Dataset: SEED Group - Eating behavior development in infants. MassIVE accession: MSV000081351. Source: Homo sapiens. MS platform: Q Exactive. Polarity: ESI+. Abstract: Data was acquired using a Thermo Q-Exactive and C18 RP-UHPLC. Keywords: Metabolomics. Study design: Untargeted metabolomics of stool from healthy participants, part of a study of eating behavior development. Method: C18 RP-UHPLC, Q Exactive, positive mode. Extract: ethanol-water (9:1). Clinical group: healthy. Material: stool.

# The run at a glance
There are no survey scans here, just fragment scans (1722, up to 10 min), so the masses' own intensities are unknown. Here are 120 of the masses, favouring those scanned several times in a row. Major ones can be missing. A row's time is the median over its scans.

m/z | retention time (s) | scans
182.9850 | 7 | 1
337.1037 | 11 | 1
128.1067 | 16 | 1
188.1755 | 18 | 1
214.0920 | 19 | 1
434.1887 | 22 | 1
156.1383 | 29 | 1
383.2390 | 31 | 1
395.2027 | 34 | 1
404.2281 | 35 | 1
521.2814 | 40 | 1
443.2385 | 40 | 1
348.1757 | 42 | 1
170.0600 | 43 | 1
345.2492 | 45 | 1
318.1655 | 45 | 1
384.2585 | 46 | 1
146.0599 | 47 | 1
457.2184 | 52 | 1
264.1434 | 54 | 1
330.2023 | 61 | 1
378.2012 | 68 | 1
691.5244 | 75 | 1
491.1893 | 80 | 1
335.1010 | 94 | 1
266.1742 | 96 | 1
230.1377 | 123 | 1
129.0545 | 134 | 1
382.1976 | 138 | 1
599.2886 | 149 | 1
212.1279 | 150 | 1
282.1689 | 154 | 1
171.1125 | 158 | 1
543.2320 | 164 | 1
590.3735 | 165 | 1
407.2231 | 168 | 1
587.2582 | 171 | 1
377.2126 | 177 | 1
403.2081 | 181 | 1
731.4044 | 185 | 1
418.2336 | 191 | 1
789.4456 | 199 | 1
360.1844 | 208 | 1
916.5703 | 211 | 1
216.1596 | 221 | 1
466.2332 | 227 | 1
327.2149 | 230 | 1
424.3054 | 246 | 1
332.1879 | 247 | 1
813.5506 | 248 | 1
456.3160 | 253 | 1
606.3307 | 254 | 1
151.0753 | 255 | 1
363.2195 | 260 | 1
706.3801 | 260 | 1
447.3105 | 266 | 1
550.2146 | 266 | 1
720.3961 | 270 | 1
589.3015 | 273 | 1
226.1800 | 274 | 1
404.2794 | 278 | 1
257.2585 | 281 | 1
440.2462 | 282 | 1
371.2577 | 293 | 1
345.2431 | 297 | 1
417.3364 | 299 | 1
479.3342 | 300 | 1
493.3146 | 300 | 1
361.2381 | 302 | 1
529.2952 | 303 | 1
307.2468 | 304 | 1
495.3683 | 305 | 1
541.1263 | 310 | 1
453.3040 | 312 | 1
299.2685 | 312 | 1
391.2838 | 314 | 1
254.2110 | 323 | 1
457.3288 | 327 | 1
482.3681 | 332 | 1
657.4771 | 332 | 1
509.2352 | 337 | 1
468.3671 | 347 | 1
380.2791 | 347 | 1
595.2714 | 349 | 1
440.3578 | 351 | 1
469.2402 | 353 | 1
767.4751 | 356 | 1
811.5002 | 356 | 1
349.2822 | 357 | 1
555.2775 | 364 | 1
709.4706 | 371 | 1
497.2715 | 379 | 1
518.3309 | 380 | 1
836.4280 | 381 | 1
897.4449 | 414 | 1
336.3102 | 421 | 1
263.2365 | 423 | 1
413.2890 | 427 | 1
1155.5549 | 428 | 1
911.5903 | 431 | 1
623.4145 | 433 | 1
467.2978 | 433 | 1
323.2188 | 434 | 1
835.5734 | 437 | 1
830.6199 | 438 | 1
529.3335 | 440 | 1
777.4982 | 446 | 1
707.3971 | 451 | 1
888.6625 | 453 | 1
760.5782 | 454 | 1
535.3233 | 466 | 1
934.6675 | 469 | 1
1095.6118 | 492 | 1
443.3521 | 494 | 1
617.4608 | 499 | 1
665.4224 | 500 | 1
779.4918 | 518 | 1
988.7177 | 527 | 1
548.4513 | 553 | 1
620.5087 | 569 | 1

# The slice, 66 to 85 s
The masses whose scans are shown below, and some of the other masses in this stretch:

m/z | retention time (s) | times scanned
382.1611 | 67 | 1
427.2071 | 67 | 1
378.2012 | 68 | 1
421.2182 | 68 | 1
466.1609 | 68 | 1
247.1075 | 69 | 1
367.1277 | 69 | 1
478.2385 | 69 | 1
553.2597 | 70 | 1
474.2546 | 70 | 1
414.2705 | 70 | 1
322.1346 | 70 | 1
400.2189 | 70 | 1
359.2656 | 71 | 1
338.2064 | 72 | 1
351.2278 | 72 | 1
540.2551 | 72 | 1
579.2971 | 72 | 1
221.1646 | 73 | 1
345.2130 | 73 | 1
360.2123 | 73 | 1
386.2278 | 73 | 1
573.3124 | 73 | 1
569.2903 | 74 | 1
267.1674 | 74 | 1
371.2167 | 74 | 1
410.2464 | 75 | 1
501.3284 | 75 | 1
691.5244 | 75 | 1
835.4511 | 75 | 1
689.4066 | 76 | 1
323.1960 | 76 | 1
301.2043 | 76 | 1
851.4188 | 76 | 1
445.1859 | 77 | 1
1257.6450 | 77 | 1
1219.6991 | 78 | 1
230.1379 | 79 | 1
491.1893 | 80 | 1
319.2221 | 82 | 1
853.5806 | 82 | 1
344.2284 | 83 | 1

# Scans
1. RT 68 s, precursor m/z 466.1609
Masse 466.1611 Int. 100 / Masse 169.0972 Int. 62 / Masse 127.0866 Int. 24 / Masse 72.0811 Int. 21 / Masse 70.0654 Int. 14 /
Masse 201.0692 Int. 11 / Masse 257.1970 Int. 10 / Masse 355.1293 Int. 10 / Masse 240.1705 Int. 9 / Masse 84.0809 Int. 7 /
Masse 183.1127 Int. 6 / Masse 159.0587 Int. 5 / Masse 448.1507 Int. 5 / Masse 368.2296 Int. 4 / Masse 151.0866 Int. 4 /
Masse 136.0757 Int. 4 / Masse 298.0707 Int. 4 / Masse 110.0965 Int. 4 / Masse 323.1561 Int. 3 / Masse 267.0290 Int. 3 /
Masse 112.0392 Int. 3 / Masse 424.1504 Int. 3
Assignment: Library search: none. Candidate ion formulas, none certain: C24H24N3O7+ 0.57; C25H28N3O2S2+ 0.13; C19H29N3NaO7S+ 0.10. The first would be C24H23N3O7 as [M+H]+. Assuming C24H24N3O7+: assigned product ions: 448.1507 C24H22N3O6+, 424.1504 C22H22N3O6+, 355.1293 C19H19N2O5+, 298.0707 C16H12NO5+, 201.0692 C16H9+, 183.1127 C9H15N2O2+, 169.0972 C8H13N2O2+, 151.0866 C8H11N2O+, 136.0757 C8H10NO+, 127.0866 C6H11N2O+, 112.0392 C5H6NO2+, 110.0965 C7H12N+, 84.0809 C5H10N+, 72.0811 C4H10N+, 70.0654 C4H8N+.

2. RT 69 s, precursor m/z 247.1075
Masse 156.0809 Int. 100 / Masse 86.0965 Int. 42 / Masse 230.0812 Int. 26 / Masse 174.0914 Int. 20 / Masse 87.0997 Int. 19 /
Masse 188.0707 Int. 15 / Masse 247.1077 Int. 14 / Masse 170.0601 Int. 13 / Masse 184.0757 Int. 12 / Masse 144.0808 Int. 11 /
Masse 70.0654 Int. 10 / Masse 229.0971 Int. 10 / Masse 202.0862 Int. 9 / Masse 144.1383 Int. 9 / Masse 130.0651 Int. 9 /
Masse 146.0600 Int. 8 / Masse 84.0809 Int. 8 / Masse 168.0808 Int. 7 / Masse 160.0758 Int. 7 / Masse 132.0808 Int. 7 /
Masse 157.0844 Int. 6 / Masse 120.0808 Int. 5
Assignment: Ion C13H15N2O3+, likely [M+H]+ of C13H14N2O3; structure open.
Assigned peaks: m/z 70.0654 C4H8N+; m/z 84.0809 C5H10N+; m/z 120.0808 C8H10N+; m/z 130.0651 C9H8N+; m/z 132.0808 C9H10N+; m/z 144.0808 C10H10N+; m/z 146.0600 C9H8NO+; m/z 156.0809 C11H10N+ loss of C2H5NO3; m/z 160.0758 C10H10NO+ loss of C3H5NO2; m/z 168.0808 C12H10N+ loss of CH5NO3; m/z 170.0601 C11H8NO+ loss of C2H7NO2; m/z 174.0914 C11H12NO+ loss of C2H3NO2; m/z 184.0757 C12H10NO+ loss of CH5NO2; m/z 188.0707 C11H10NO2+ loss of C2H5NO; m/z 202.0862 C12H12NO2+ loss of CH3NO; m/z 229.0971 C13H13N2O2+ loss of H2O; m/z 230.0812 C13H12NO3+ loss of NH3; m/z 247.1077 C13H15N2O3+ precursor
Ranked candidates for C13H14N2O3 [M+H]+: 43% O=C(O)C1Cc2c([nH]c3ccccc23)C(CO)N1; 4% 2-amino-5-(1H-indol-3-yl)-4-oxopentanoic acid, NC(CC(=O)Cc1c[nH]c2ccccc12)C(=O)O; 53% something else

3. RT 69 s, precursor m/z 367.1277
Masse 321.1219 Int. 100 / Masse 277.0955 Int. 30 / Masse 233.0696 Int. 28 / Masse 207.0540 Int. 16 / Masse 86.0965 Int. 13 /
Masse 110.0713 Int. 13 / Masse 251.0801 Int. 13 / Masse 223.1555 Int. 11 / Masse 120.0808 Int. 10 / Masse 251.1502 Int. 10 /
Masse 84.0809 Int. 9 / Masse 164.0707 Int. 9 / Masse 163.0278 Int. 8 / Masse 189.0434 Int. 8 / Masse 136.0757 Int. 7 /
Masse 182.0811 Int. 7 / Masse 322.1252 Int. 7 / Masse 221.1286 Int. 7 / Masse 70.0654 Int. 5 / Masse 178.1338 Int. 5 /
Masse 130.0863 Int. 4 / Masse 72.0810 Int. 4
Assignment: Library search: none. Candidate ion formulas, none certain: C12H23N4O7S+ 0.29. Losses from the precursor: CH2O2 to 321.1219. Low-mass fragments fit 136.0757 C8H10NO+, 120.0808 C8H10N+, 110.0713 C5H8N3+, 86.0965 C5H12N+, 84.0809 C5H10N+.

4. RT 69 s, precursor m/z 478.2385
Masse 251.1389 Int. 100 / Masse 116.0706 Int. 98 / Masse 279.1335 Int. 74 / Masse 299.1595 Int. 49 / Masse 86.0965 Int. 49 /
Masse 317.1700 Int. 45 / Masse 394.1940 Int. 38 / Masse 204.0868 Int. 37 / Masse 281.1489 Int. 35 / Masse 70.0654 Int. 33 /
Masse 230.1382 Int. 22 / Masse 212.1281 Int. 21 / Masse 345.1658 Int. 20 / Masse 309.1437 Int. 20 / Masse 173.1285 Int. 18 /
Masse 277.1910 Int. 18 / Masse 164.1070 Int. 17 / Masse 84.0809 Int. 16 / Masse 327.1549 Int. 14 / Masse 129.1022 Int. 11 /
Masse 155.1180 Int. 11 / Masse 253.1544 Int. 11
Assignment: Ion C20H36N3O10+, likely [M+H]+ of C20H35N3O10; structure open.
Assigned peaks: m/z 70.0654 C4H8N+; m/z 84.0809 C5H10N+; m/z 86.0965 C5H12N+; m/z 116.0706 C5H10NO2+; m/z 129.1022 C6H13N2O+; m/z 155.1180 C8H15N2O+; m/z 164.1070 C10H14NO+; m/z 173.1285 C8H17N2O2+; m/z 204.0868 C8H14NO5+; m/z 212.1281 C11H18NO3+; m/z 230.1382 C11H20NO4+; m/z 251.1389 C13H19N2O3+; m/z 253.1544 C13H21N2O3+; m/z 277.1910 C16H25N2O2+; m/z 281.1489 C14H21N2O4+; m/z 299.1595 C14H23N2O5+; m/z 317.1700 C14H25N2O6+; m/z 327.1549 C15H23N2O6+; m/z 345.1658 C15H25N2O7+
Ranked candidates for C20H35N3O10 [M+H]+: 7% CC(C)CC(NC(=O)C(CO)NCC(=O)C(O)C(O)C(O)CO)C(=O)N1CCCC1C(=O)O (in silico); 3% CCC(C)C(NC(=O)C(CO)NCC(=O)C(O)C(O)C(O)CO)C(=O)N1CCCC1C(=O)O (in silico); 90% something else

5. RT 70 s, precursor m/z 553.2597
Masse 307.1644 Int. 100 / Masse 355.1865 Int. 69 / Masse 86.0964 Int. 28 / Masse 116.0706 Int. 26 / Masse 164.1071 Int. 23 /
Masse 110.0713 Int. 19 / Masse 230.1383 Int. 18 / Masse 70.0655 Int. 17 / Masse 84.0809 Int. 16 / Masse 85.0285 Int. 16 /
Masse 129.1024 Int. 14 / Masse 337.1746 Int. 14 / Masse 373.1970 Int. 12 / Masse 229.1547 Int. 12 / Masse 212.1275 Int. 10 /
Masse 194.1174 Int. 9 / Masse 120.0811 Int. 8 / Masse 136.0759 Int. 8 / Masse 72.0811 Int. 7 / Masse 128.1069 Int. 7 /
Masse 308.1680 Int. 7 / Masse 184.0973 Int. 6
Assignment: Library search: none. No confident formula. Losses from the precursor: C6H12O6 to 373.1970, C12H20O10 to 229.1547. Low-mass fragments fit 164.1071 C10H14NO+, 136.0759 C8H10NO+, 129.1024 C6H13N2O+, 128.1069 C7H14NO+, 120.0811 C8H10N+, 116.0706 C5H10NO2+, 110.0713 C5H8N3+, 86.0964 C5H12N+, 85.0285 C4H5O2+, 84.0809 C5H10N+, 72.0811 C4H10N+, 70.0655 C4H8N+. Possible markers: 110.0713 (histidine immonium), 86.0964 (leucine or isoleucine immonium), 84.0809 (lysine or pipecolate immonium).

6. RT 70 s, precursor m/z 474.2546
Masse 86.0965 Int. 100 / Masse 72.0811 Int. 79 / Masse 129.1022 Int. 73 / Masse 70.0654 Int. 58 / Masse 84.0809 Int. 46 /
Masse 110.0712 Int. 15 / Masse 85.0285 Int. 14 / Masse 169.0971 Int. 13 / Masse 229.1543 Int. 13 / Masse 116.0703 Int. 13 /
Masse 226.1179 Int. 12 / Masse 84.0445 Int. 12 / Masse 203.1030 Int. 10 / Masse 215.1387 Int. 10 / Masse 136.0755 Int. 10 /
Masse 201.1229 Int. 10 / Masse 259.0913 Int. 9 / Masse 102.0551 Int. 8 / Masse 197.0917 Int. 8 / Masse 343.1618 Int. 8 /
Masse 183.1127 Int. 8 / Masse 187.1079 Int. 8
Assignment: Ion C20H36N5O8+, likely [M+H]+ of C20H35N5O8; structure open.
Assigned peaks: m/z 70.0654 C4H8N+; m/z 72.0811 C4H10N+; m/z 84.0445 C4H6NO+; m/z 84.0809 C5H10N+; m/z 85.0285 C4H5O2+; m/z 86.0965 C5H12N+; m/z 102.0551 C4H8NO2+; m/z 110.0712 C5H8N3+; m/z 116.0703 C5H10NO2+; m/z 129.1022 C6H13N2O+; m/z 136.0755 C8H10NO+; m/z 169.0971 C8H13N2O2+; m/z 183.1127 C9H15N2O2+; m/z 187.1079 C8H15N2O3+; m/z 197.0917 C9H13N2O3+; m/z 201.1229 C9H17N2O3+; m/z 203.1030 C8H15N2O4+; m/z 215.1387 C10H19N2O3+; m/z 226.1179 C10H16N3O3+; m/z 229.1543 C11H21N2O3+; m/z 343.1618 C14H23N4O6+

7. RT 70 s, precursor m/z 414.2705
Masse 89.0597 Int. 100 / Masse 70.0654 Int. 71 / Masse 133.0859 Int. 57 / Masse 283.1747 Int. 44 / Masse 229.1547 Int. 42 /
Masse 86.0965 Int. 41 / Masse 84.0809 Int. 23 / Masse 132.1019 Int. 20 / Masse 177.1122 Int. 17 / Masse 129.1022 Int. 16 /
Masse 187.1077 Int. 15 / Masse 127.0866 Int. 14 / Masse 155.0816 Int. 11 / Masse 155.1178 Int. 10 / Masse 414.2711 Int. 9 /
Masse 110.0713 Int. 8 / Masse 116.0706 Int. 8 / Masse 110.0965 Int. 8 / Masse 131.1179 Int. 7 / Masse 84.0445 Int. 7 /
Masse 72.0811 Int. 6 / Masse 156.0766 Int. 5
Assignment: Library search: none. Candidate ion formulas, none certain: C19H36N5O5+ 0.26. Low-mass fragments fit 156.0766 C6H10N3O2+, 155.1178 C8H15N2O+, 155.0816 C7H11N2O2+, 132.1019 C6H14NO2+, 131.1179 C6H15N2O+, 129.1022 C6H13N2O+, 127.0866 C6H11N2O+, 116.0706 C5H10NO2+, 110.0965 C7H12N+, 110.0713 C5H8N3+, 89.0597 C4H9O2+, 86.0965 C5H12N+, 84.0809 C5H10N+, 84.0445 C4H6NO+, 72.0811 C4H10N+, 70.0654 C4H8N+. Possible markers: 89.0597 (polyethylene glycol unit), 86.0965 (leucine or isoleucine immonium), 84.0809 (lysine or pipecolate immonium).

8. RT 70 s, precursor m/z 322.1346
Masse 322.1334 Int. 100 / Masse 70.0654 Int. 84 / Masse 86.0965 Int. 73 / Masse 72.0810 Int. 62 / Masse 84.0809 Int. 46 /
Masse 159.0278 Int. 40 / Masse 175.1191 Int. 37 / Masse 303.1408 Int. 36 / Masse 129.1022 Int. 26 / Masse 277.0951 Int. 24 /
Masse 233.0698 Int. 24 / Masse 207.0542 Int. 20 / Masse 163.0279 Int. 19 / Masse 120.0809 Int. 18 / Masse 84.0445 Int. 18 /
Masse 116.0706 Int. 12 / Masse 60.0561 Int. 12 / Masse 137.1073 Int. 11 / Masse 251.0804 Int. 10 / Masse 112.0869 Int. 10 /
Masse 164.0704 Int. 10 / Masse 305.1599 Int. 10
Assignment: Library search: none. No confident formula. Low-mass fragments fit 137.1073 C8H13N2+, 129.1022 C6H13N2O+, 120.0809 C8H10N+, 116.0706 C5H10NO2+, 112.0869 C5H10N3+, 86.0965 C5H12N+, 84.0809 C5H10N+, 84.0445 C4H6NO+, 72.0810 C4H10N+, 70.0654 C4H8N+. Possible markers: 120.0809 (phenylalanine immonium), 86.0965 (leucine or isoleucine immonium), 84.0809 (lysine or pipecolate immonium).

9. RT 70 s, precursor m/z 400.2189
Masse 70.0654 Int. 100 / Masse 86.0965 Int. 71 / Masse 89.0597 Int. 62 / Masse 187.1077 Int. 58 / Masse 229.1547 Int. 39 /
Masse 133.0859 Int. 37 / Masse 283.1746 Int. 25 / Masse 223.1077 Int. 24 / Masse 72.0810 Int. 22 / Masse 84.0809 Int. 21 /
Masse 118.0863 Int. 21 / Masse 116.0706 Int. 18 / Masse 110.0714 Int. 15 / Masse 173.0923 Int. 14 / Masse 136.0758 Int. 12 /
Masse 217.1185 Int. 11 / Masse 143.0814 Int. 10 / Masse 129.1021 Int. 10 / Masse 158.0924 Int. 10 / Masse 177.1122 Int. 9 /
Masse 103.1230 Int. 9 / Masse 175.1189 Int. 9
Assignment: Ion formula probably C17H30N5O6+.
Assigned peaks: m/z 70.0654 C4H8N+; m/z 72.0810 C4H10N+; m/z 84.0809 C5H10N+; m/z 86.0965 C5H12N+; m/z 89.0597 C4H9O2+; m/z 103.1230 C5H15N2+; m/z 110.0714 C5H8N3+; m/z 116.0706 C5H10NO2+; m/z 118.0863 C5H12NO2+; m/z 129.1021 C6H13N2O+; m/z 136.0758 C8H10NO+; m/z 143.0814 C6H11N2O2+; m/z 158.0924 C6H12N3O2+; m/z 173.0923 C7H13N2O3+; m/z 175.1189 C6H15N4O2+; m/z 177.1122 C8H17O4+; m/z 187.1077 C8H15N2O3+; m/z 217.1185 C9H17N2O4+; m/z 223.1077 C11H15N2O3+; m/z 229.1547 C11H21N2O3+

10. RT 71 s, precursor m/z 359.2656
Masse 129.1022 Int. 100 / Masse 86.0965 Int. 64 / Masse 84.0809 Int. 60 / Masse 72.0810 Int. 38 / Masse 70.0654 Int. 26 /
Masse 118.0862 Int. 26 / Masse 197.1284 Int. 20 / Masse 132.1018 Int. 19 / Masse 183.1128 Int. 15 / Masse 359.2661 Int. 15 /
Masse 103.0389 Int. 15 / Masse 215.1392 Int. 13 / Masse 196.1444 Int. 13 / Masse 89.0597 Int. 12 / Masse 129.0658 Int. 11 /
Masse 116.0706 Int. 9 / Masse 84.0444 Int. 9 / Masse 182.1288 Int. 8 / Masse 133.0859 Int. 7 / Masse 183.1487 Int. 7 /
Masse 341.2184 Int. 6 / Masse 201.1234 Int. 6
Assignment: Ion C17H35N4O4+, likely [M+H]+ of C17H34N4O4; structure open.
Assigned peaks: m/z 70.0654 C4H8N+; m/z 72.0810 C4H10N+; m/z 84.0444 C4H6NO+; m/z 84.0809 C5H10N+; m/z 86.0965 C5H12N+; m/z 103.0389 C4H7O3+; m/z 116.0706 C5H10NO2+; m/z 118.0862 C5H12NO2+; m/z 129.0658 C5H9N2O2+; m/z 129.1022 C6H13N2O+; m/z 132.1018 C6H14NO2+; m/z 182.1288 C9H16N3O+; m/z 183.1128 C9H15N2O2+; m/z 183.1487 C10H19N2O+; m/z 196.1444 C10H18N3O+; m/z 197.1284 C10H17N2O2+; m/z 201.1234 C9H17N2O3+; m/z 215.1392 C10H19N2O3+; m/z 359.2661 C17H35N4O4+ precursor
Ranked candidates for C17H34N4O4 [M+H]+: 30% Lys-Val-Ile, CCC(C)C(NC(=O)C(NC(=O)C(N)CCCCN)C(C)C)C(=O)O; 11% Lys-Ile-Val, CCC(C)C(NC(=O)C(N)CCCCN)C(=O)NC(C(=O)O)C(C)C; 6% Ile-Lys-Val, CCC(C)C(N)C(=O)NC(CCCCN)C(=O)NC(C(=O)O)C(C)C; 4% Lys-Val-Leu, CC(C)CC(NC(=O)C(NC(=O)C(N)CCCCN)C(C)C)C(=O)O; 49% something else

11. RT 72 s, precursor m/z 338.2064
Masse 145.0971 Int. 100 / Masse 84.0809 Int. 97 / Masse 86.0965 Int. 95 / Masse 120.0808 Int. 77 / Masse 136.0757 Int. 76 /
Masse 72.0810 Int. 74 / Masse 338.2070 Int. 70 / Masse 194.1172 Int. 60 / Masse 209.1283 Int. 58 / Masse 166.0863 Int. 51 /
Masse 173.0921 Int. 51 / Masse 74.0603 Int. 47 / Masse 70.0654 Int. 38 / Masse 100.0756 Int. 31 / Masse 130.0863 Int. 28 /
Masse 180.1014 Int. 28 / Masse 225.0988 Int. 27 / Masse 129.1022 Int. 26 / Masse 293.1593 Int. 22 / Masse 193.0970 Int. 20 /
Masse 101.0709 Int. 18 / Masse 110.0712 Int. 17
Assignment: Ion formula probably C15H29N3NaO4+.
Assigned peaks: m/z 70.0654 C4H8N+; m/z 72.0810 C4H10N+; m/z 74.0603 C3H8NO+; m/z 84.0809 C5H10N+; m/z 86.0965 C5H12N+; m/z 100.0756 C5H10NO+; m/z 101.0709 C4H9N2O+; m/z 110.0712 C5H8N3+; m/z 120.0808 C8H10N+; m/z 129.1022 C6H13N2O+; m/z 130.0863 C6H12NO2+; m/z 136.0757 C8H10NO+; m/z 145.0971 C6H13N2O2+; m/z 166.0863 C9H12NO2+; m/z 173.0921 C7H13N2O3+; m/z 180.1014 C10H14NO2+; m/z 194.1172 C11H16NO2+; m/z 209.1283 C11H17N2O2+; m/z 338.2070 C15H29N3NaO4+ precursor

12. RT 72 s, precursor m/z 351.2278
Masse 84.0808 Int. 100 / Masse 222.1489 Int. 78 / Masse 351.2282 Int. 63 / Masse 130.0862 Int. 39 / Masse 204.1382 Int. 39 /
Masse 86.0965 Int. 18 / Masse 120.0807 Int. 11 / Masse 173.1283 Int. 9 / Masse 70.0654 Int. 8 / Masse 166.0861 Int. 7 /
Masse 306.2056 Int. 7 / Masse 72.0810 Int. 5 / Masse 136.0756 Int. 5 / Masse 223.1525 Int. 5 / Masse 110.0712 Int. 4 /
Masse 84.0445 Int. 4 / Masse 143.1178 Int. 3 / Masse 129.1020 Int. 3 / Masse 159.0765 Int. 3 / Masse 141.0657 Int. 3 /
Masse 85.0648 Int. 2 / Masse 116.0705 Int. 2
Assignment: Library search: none. Candidate ion formulas, none certain: C19H31N2O4+ 0.76. The first would be C19H30N2O4 as [M+H]+. Assuming C19H31N2O4+: assigned ions: 306.2056 C18H28NO3+, 222.1489 C13H20NO2+, 204.1382 C13H18NO+, 173.1283 C8H17N2O2+, 166.0861 C9H12NO2+, 136.0756 C8H10NO+, 130.0862 C6H12NO2+, 120.0807 C8H10N+, 86.0965 C5H12N+, 84.0808 C5H10N+, 72.0810 C4H10N+, 70.0654 C4H8N+.

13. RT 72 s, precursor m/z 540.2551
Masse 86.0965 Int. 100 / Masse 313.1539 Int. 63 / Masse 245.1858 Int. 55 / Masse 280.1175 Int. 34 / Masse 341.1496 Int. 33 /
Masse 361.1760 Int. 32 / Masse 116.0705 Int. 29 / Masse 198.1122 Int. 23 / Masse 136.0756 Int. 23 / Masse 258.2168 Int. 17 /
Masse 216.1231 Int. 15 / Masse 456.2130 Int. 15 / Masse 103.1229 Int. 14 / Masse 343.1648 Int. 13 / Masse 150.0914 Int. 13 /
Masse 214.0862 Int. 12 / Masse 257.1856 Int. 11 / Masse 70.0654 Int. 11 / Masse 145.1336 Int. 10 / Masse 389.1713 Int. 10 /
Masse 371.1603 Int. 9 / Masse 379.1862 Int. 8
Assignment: Ion C25H38N3O10+, likely [M+H]+ of C25H37N3O10; structure open. Class: Carboxylic acids and derivatives.
Assigned peaks: m/z 70.0654 C4H8N+; m/z 86.0965 C5H12N+; m/z 103.1229 C5H15N2+; m/z 116.0705 C5H10NO2+; m/z 136.0756 C8H10NO+; m/z 145.1336 C7H17N2O+; m/z 150.0914 C9H12NO+; m/z 198.1122 C10H16NO3+; m/z 214.0862 C13H12NO2+; m/z 216.1231 C10H18NO4+; m/z 245.1858 C12H25N2O3+; m/z 257.1856 C13H25N2O3+; m/z 258.2168 C13H28N3O2+; m/z 280.1175 C14H18NO5+; m/z 313.1539 C18H21N2O3+; m/z 343.1648 C19H23N2O4+; m/z 361.1760 C19H25N2O5+; m/z 379.1862 C19H27N2O6+; m/z 389.1713 C20H25N2O6+; m/z 456.2130 C24H30N3O6+
Ranked candidates for C25H37N3O10 [M+H]+: 11% CC(C)C(NCC(=O)C(O)C(O)C(O)CO)C(=O)NC(Cc1ccc(O)cc1)C(=O)N1CCCC1C(=O)O (in silico); 6% CC(C)C(NC(=O)C(Cc1ccc(O)cc1)NCC(=O)C(O)C(O)C(O)CO)C(=O)N1CCCC1C(=O)O (in silico); 83% something else

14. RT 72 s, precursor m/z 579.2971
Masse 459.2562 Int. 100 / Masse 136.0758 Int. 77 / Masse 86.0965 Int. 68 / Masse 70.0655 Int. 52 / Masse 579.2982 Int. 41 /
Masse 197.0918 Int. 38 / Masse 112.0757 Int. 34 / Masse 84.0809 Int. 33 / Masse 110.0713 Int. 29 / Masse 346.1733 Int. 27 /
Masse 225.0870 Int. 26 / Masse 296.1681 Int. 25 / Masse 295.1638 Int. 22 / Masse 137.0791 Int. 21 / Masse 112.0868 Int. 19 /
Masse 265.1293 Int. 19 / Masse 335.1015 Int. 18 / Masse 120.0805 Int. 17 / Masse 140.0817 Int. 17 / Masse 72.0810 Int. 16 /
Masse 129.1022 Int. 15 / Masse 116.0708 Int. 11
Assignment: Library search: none. No confident formula. Low-mass fragments fit 140.0817 C6H10N3O+, 136.0758 C8H10NO+, 129.1022 C6H13N2O+, 120.0805 C8H10N+, 116.0708 C5H10NO2+, 112.0868 C5H10N3+, 112.0757 C6H10NO+, 110.0713 C5H8N3+, 86.0965 C5H12N+, 84.0809 C5H10N+, 72.0810 C4H10N+, 70.0655 C4H8N+. Possible markers: 136.0758 (tyrosine immonium), 120.0805 (phenylalanine immonium), 110.0713 (histidine immonium).

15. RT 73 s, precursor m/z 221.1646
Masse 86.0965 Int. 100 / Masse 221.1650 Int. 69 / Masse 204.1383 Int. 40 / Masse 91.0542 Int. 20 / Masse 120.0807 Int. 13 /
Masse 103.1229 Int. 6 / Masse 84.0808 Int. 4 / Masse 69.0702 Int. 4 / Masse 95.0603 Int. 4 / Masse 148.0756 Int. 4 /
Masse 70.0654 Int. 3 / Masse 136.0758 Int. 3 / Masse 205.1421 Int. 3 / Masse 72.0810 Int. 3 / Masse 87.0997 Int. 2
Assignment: Ion C13H21N2O+, likely [M+H]+ of C13H20N2O; structure open. Class: Benzene and substituted derivatives.
Assigned peaks: m/z 69.0702 C5H9+; m/z 84.0808 C5H10N+; m/z 86.0965 C5H12N+; m/z 91.0542 C7H7+; m/z 95.0603 C5H7N2+; m/z 103.1229 C5H15N2+; m/z 120.0807 C8H10N+; m/z 204.1383 C13H18NO+ loss of NH3; m/z 221.1650 C13H21N2O+ precursor
Ranked candidates for C13H20N2O [M+H]+: 23% N-(5-aminopentyl)-2-phenylacetamide, NCCCCCNC(=O)Cc1ccccc1 (in silico); 77% something else

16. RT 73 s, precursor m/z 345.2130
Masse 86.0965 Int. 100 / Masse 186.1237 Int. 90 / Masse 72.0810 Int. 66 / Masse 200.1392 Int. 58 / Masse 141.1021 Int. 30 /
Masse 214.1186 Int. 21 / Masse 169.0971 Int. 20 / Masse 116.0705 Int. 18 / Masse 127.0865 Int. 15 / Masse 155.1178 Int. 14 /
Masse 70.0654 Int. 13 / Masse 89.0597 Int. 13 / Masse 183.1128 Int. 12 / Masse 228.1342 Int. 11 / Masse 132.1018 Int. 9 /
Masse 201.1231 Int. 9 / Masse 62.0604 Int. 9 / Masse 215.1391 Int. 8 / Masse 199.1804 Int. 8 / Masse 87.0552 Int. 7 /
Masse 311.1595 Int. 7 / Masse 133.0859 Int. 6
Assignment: Ion C15H29N4O5+, likely [M+H]+ of C15H28N4O5; structure open.
Assigned peaks: m/z 62.0604 C2H8NO+; m/z 70.0654 C4H8N+; m/z 72.0810 C4H10N+; m/z 86.0965 C5H12N+; m/z 87.0552 C3H7N2O+; m/z 89.0597 C4H9O2+; m/z 116.0705 C5H10NO2+; m/z 127.0865 C6H11N2O+; m/z 132.1018 C6H14NO2+; m/z 141.1021 C7H13N2O+; m/z 155.1178 C8H15N2O+; m/z 169.0971 C8H13N2O2+; m/z 183.1128 C9H15N2O2+; m/z 186.1237 C8H16N3O2+; m/z 199.1804 C11H23N2O+; m/z 200.1392 C9H18N3O2+; m/z 201.1231 C9H17N2O3+; m/z 214.1186 C9H16N3O3+; m/z 215.1391 C10H19N2O3+; m/z 228.1342 C10H18N3O3+

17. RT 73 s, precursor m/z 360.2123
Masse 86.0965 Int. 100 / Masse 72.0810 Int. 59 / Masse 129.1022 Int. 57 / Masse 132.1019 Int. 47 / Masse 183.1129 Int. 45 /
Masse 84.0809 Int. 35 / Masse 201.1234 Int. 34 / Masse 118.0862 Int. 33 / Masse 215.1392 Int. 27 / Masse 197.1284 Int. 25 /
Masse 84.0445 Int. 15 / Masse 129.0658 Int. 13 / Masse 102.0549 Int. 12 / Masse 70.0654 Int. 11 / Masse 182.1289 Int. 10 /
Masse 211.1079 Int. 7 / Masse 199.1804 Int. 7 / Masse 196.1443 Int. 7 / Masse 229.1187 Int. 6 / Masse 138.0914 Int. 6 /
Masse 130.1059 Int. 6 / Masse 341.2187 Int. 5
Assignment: [M+H]+ of C16H29N3O6; a weak lead is Glu-Val-Ile, CCC(C)C(NC(=O)C(NC(=O)C(N)CCC(=O)O)C(C)C)C(=O)O or something close to it.
Assigned peaks: m/z 70.0654 C4H8N+; m/z 72.0810 C4H10N+; m/z 84.0445 C4H6NO+; m/z 84.0809 C5H10N+; m/z 86.0965 C5H12N+; m/z 102.0549 C4H8NO2+; m/z 118.0862 C5H12NO2+; m/z 129.0658 C5H9N2O2+; m/z 129.1022 C6H13N2O+; m/z 132.1019 C6H14NO2+; m/z 138.0914 C8H12NO+; m/z 182.1289 C9H16N3O+; m/z 183.1129 C9H15N2O2+; m/z 196.1443 C10H18N3O+; m/z 197.1284 C10H17N2O2+; m/z 199.1804 C11H23N2O+; m/z 201.1234 C9H17N2O3+; m/z 211.1079 C10H15N2O3+; m/z 215.1392 C10H19N2O3+; m/z 229.1187 C10H17N2O4+
Ranked candidates for C16H29N3O6 [M+H]+: 25% Glu-Val-Ile, CCC(C)C(NC(=O)C(NC(=O)C(N)CCC(=O)O)C(C)C)C(=O)O; 13% Glu-Val-Leu, CC(C)CC(NC(=O)C(NC(=O)C(N)CCC(=O)O)C(C)C)C(=O)O; 62% something else

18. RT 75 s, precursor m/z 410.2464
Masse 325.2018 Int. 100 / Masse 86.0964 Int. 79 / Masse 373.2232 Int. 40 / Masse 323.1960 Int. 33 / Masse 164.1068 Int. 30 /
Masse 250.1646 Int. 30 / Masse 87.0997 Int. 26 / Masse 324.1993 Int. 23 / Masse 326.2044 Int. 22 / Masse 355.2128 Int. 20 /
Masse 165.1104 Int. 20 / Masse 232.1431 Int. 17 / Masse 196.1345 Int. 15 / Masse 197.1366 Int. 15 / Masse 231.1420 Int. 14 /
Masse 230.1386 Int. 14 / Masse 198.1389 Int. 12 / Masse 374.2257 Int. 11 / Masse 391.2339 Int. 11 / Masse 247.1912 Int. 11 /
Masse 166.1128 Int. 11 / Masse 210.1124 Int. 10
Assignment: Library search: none. No confident formula. Low-mass fragments fit 164.1068 C10H14NO+, 86.0964 C5H12N+. Possible markers: 86.0964 (leucine or isoleucine immonium).

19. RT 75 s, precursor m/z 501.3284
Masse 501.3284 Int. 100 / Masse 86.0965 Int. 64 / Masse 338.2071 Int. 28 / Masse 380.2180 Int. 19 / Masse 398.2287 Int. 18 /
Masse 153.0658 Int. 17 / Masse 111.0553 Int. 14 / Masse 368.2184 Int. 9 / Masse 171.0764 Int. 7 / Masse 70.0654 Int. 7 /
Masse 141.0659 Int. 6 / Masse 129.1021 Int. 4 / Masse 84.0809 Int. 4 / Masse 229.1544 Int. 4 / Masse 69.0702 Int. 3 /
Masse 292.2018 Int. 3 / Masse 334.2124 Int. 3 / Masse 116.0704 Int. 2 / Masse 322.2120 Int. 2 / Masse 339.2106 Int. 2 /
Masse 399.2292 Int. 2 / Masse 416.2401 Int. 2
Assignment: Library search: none. Candidate ion formulas, none certain: C24H45N4O7+ 0.40. Low-mass fragments fit 171.0764 C7H11N2O3+, 153.0658 C7H9N2O2+, 141.0659 C6H9N2O2+, 129.1021 C6H13N2O+, 111.0553 C5H7N2O+, 86.0965 C5H12N+, 84.0809 C5H10N+, 70.0654 C4H8N+, 69.0702 C5H9+. Possible markers: 86.0965 (leucine or isoleucine immonium).

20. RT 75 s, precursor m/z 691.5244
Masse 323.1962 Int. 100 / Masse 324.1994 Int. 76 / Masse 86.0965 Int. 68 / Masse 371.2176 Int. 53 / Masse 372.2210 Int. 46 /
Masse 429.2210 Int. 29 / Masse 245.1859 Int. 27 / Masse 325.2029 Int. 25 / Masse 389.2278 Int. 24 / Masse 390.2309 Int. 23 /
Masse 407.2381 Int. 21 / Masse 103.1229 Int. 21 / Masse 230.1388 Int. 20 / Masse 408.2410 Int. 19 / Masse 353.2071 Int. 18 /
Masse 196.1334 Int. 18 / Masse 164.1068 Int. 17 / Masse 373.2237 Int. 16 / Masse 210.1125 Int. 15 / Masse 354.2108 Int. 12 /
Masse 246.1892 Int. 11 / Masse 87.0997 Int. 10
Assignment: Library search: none. No confident formula. Low-mass fragments fit 103.1229 C5H15N2+, 86.0965 C5H12N+. Possible markers: 86.0965 (leucine or isoleucine immonium).

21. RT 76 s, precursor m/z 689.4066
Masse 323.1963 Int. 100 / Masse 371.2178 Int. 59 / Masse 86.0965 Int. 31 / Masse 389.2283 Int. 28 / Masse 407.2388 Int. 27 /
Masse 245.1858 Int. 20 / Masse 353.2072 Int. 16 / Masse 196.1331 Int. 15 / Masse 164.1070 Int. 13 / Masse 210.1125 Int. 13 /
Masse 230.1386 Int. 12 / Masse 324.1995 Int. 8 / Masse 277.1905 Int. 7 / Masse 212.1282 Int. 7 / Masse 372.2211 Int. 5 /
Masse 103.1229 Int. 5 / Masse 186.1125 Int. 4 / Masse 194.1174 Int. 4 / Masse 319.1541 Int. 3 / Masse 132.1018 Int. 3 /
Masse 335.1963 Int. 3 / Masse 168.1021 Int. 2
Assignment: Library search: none. No confident formula. Low-mass fragments fit 164.1070 C10H14NO+, 86.0965 C5H12N+. Possible markers: 86.0965 (leucine or isoleucine immonium).

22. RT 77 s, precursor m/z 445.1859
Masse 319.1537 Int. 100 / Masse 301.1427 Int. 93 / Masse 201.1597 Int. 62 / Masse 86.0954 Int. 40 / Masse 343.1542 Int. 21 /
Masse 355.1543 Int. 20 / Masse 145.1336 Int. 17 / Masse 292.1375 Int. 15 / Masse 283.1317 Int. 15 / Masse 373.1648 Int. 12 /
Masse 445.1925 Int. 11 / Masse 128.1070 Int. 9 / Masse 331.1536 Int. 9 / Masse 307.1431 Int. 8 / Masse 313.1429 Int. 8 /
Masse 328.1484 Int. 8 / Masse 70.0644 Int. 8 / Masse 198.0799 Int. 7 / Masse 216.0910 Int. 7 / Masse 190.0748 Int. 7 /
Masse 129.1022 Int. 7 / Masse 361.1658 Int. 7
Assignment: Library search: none. No confident formula. Low-mass fragments fit 145.1336 C7H17N2O+, 129.1022 C6H13N2O+, 128.1070 C7H14NO+, 70.0644 C4H8N+.

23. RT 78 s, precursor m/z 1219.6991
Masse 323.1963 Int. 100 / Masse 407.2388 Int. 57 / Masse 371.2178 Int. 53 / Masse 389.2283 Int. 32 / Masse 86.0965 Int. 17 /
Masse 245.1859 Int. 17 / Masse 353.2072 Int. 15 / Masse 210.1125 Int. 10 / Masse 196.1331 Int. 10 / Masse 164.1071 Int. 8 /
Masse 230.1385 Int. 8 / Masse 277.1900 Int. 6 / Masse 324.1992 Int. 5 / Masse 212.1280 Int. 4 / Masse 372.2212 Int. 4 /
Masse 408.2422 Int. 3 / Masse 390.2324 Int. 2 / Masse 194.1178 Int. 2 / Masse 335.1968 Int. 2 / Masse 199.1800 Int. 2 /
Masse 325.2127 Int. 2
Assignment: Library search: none. No confident formula. Low-mass fragments fit 164.1071 C10H14NO+, 86.0965 C5H12N+. Possible markers: 86.0965 (leucine or isoleucine immonium).

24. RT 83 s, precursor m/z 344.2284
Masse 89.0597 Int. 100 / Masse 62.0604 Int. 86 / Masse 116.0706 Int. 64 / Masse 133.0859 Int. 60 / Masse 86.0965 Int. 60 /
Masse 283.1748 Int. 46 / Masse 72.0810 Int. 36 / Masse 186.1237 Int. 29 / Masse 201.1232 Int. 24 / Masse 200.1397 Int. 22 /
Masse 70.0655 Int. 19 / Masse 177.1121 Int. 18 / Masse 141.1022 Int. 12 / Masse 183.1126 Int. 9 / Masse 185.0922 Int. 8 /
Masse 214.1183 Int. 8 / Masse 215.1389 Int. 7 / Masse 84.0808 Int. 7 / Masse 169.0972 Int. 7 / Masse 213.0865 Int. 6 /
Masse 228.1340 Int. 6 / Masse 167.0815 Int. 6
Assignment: Composition C14H34NO8+; not identified further. Class: Organooxygen compounds.
Assigned peaks: m/z 89.0597 C4H9O2+; m/z 177.1121 C8H17O4+; m/z 283.1748 C12H27O7+ loss of C2H7NO

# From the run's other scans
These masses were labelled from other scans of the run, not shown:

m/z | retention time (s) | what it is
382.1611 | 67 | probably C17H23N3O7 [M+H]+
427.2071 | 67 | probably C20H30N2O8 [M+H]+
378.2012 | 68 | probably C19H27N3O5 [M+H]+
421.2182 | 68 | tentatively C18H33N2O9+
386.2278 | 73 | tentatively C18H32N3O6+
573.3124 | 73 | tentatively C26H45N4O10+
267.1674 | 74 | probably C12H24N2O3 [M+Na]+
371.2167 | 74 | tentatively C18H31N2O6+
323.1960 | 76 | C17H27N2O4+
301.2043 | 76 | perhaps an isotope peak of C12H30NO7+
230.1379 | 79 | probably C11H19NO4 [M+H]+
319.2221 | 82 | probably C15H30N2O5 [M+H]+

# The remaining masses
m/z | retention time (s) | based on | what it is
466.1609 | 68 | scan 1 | unlabelled
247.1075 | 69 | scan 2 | probably C13H14N2O3 [M+H]+
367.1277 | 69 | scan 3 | unlabelled
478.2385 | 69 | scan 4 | probably C20H35N3O10 [M+H]+
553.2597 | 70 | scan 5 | unlabelled
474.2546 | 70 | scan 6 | probably C20H35N5O8 [M+H]+
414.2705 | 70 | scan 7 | unlabelled
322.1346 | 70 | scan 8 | unlabelled
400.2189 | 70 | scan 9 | tentatively C17H30N5O6+
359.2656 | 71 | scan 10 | probably C17H34N4O4 [M+H]+
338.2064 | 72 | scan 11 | tentatively C15H29N3NaO4+
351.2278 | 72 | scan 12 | unlabelled
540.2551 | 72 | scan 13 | probably C25H37N3O10 [M+H]+
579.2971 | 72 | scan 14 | unlabelled
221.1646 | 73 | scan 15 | probably C13H20N2O [M+H]+
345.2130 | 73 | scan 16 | probably C15H28N4O5 [M+H]+
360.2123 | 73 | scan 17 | tentatively Glu-Val-Ile or an isomer, C16H29N3O6 [M+H]+
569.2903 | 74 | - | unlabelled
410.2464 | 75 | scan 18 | unlabelled
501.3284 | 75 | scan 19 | unlabelled
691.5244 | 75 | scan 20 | unlabelled
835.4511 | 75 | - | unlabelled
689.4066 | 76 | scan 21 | unlabelled
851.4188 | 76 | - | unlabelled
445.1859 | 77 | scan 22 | unlabelled
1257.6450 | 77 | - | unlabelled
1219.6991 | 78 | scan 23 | unlabelled
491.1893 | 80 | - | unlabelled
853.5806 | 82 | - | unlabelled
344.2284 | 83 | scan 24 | C14H34NO8+